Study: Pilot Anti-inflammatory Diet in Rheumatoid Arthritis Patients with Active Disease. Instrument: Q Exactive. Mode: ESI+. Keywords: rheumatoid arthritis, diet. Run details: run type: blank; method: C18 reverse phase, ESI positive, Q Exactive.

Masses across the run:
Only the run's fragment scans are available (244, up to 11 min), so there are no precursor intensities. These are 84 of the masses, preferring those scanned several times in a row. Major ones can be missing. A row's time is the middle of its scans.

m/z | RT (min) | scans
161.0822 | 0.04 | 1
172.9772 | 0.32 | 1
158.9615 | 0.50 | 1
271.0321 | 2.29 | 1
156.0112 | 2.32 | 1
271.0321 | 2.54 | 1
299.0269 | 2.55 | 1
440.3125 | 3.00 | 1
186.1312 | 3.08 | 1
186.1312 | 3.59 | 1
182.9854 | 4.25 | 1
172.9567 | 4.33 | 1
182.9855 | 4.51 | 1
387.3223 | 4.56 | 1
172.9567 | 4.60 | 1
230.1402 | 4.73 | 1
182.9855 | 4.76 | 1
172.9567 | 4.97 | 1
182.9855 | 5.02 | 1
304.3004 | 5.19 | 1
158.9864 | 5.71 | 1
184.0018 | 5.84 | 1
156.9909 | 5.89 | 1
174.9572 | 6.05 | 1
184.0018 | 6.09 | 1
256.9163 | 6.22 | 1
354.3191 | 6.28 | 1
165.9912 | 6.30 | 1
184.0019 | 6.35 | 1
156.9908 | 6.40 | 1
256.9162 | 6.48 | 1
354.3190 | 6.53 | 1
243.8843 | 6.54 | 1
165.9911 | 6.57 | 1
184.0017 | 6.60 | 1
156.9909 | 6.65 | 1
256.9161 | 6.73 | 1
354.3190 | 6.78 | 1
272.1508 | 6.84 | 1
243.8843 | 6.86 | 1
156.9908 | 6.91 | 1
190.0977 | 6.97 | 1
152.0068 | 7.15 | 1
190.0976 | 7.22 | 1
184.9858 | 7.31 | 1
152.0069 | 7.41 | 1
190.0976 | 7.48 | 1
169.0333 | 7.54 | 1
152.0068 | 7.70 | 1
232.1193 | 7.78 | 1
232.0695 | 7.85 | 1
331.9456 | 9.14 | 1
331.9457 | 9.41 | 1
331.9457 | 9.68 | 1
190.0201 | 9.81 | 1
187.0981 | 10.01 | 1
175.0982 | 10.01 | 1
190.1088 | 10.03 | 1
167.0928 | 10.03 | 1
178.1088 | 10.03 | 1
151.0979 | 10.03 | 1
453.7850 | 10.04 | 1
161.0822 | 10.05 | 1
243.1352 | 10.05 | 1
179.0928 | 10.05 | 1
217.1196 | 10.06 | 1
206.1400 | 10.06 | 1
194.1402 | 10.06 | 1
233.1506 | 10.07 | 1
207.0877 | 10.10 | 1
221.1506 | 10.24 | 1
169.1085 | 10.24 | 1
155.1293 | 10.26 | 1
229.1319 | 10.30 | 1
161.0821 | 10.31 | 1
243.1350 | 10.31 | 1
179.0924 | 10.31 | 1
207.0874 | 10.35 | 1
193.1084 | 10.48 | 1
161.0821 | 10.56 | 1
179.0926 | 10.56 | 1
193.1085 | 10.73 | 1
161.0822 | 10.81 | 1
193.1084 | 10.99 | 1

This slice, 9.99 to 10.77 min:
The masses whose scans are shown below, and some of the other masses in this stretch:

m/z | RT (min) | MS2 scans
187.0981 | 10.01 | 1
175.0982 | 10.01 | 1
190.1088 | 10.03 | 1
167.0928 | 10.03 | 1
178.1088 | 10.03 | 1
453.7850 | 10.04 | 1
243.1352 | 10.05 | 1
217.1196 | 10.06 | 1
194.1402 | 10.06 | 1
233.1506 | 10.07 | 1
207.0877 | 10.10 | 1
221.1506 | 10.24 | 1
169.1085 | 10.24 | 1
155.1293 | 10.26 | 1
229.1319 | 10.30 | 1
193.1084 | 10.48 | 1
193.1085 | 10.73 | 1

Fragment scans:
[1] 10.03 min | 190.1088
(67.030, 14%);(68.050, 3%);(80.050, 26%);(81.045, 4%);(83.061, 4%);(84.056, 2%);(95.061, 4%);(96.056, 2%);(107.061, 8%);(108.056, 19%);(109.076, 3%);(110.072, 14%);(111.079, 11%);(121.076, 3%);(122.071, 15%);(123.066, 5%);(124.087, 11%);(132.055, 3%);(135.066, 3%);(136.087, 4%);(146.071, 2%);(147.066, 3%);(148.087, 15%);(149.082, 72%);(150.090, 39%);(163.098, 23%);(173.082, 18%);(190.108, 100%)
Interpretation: Composition C9H12N5+; not identified further.
Peak assignments: m/z 67.030 C3H3N2+; m/z 68.050 C4H6N+; m/z 80.050 C5H6N+; m/z 81.045 C4H5N2+; m/z 83.061 C4H7N2+; m/z 95.061 C5H7N2+; m/z 107.061 C6H7N2+; m/z 108.056 C5H6N3+; m/z 109.076 C6H9N2+; m/z 110.072 C5H8N3+; m/z 122.071 C6H8N3+; m/z 123.066 C5H7N4+; m/z 124.087 C6H10N3+; m/z 132.055 C7H6N3+; m/z 136.087 C7H10N3+; m/z 148.087 C8H10N3+; m/z 149.082 C7H9N4+; m/z 150.090 C7H10N4+•; m/z 163.098 C8H11N4+; m/z 173.082 C9H9N4+; m/z 190.108 precursor

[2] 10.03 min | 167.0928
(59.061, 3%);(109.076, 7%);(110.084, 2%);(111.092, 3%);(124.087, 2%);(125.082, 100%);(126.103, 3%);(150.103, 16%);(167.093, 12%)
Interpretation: Likely formula C7H10N4O ([M+H]+, ion C7H11N4O+). Likely class: Organonitrogen compounds.
Peak assignments: m/z 109.076 C6H9N2+; m/z 125.082 C5H9N4+; m/z 167.093 precursor
Possible structures for C7H10N4O [M+H]+ (probability): 0.06 CC(=O)Nc1nc(C)nc(C)n1 (in silico); 0.05 CC(=O)Nc1nnc(C)c(C)n1 (in silico); 0.04 N-[6-(methylamino)pyrimidin-4-yl]acetamide, CNc1cc(NC(C)=O)ncn1; 0.85 other

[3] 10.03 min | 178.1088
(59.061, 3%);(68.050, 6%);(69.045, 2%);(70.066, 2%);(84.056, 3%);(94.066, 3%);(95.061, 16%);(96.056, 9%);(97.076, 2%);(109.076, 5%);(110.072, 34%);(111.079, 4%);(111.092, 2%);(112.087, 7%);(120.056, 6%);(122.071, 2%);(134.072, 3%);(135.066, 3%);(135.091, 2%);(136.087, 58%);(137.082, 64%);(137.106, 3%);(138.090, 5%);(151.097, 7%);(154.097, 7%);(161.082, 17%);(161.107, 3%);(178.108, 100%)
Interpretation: Composition C8H12N5+; not identified further.
Peak assignments: m/z 59.061 C2H7N2+; m/z 68.050 C4H6N+; m/z 84.056 C3H6N3+; m/z 94.066 C6H8N+; m/z 95.061 C5H7N2+; m/z 96.056 C4H6N3+; m/z 109.076 C6H9N2+; m/z 110.072 C5H8N3+; m/z 112.087 C5H10N3+; m/z 120.056 C6H6N3+; m/z 134.072 C7H8N3+; m/z 135.066 C6H7N4+; m/z 136.087 C7H10N3+; m/z 137.082 C6H9N4+; m/z 151.097 C7H11N4+; m/z 161.082 C8H9N4+; m/z 178.108 precursor

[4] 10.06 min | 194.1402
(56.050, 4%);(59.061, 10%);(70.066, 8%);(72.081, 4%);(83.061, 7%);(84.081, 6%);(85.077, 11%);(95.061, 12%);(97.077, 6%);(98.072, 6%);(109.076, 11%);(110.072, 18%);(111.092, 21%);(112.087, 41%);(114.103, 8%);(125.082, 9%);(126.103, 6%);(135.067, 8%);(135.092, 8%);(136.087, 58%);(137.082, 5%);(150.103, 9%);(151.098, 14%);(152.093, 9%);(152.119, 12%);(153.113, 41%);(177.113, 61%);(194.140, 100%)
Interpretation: Composition C9H16N5+; not identified further.
Peak assignments: m/z 56.050 C3H6N+; m/z 59.061 C2H7N2+; m/z 70.066 C4H8N+; m/z 72.081 C4H10N+; m/z 83.061 C4H7N2+; m/z 84.081 C5H10N+; m/z 85.077 C4H9N2+; m/z 95.061 C5H7N2+; m/z 97.077 C5H9N2+; m/z 98.072 C4H8N3+; m/z 109.076 C6H9N2+; m/z 110.072 C5H8N3+; m/z 111.092 C6H11N2+; m/z 112.087 C5H10N3+; m/z 114.103 C5H12N3+; m/z 125.082 C5H9N4+; m/z 126.103 C6H12N3+; m/z 135.067 C6H7N4+; m/z 135.092 C8H11N2+; m/z 136.087 C7H10N3+; m/z 137.082 C6H9N4+; m/z 150.103 C8H12N3+; m/z 151.098 C7H11N4+; m/z 152.093 C6H10N5+; m/z 152.119 C8H14N3+; m/z 153.113 C7H13N4+; m/z 194.140 precursor

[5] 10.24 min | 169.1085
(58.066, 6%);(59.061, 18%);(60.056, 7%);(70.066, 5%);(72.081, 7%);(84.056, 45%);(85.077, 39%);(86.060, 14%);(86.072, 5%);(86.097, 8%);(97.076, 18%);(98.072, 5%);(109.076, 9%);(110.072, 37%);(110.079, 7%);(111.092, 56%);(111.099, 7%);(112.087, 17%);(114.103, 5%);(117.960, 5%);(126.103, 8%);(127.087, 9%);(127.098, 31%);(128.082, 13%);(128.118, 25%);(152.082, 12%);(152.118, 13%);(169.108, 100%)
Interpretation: Composition C7H13N4O+; not identified further.
Peak assignments: m/z 58.066 C3H8N+; m/z 59.061 C2H7N2+; m/z 70.066 C4H8N+; m/z 72.081 C4H10N+; m/z 84.056 C3H6N3+; m/z 85.077 C4H9N2+; m/z 86.072 C3H8N3+; m/z 86.097 C5H12N+; m/z 97.076 C5H9N2+; m/z 98.072 C4H8N3+; m/z 109.076 C6H9N2+; m/z 110.072 C5H8N3+; m/z 111.092 C6H11N2+; m/z 112.087 C5H10N3+; m/z 114.103 C5H12N3+; m/z 126.103 C6H12N3+; m/z 127.087 C6H11N2O+; m/z 127.098 C5H11N4+; m/z 128.082 C5H10N3O+; m/z 152.082 C7H10N3O+; m/z 169.108 precursor

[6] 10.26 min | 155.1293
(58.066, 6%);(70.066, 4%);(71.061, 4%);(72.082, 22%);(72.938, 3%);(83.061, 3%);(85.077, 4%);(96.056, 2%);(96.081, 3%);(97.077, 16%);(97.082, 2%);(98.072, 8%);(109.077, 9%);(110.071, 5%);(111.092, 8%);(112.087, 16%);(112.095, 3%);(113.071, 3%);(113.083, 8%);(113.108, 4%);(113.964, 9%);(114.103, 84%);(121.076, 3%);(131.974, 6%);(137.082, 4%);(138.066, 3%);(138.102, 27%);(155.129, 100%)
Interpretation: Composition C7H15N4+; not identified further.
Peak assignments: m/z 58.066 C3H8N+; m/z 70.066 C4H8N+; m/z 71.061 C3H7N2+; m/z 72.082 C4H10N+; m/z 85.077 C4H9N2+; m/z 97.077 C5H9N2+; m/z 98.072 C4H8N3+; m/z 109.077 C6H9N2+; m/z 110.071 C5H8N3+; m/z 111.092 C6H11N2+; m/z 112.087 C5H10N3+; m/z 113.083 C4H9N4+; m/z 113.108 C6H13N2+; m/z 114.103 C5H12N3+; m/z 138.102 C7H12N3+; m/z 155.129 precursor

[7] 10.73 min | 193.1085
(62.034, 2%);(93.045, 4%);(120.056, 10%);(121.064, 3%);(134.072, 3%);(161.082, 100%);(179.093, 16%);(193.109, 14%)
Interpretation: Likely formula C9H12N4O ([M+H]+, ion C9H13N4O+).
Peak assignments: m/z 120.056 C6H6N3+; m/z 161.082 C8H9N4+; m/z 179.093 C8H11N4O+; m/z 193.109 precursor

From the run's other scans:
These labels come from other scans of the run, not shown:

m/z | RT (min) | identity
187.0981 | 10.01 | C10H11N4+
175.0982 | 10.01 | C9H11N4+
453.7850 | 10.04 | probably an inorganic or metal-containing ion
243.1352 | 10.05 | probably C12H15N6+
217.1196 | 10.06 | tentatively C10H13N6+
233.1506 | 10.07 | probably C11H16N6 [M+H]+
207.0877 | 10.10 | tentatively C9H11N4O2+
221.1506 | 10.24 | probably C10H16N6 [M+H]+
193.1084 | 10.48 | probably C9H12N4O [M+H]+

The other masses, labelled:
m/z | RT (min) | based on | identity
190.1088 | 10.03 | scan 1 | C9H12N5+
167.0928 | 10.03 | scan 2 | probably C7H10N4O [M+H]+
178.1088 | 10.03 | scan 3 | C8H12N5+
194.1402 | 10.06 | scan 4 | C9H16N5+
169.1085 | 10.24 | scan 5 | C7H13N4O+
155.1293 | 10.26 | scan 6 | C7H15N4+
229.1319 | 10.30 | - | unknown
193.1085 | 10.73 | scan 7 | probably C9H12N4O [M+H]+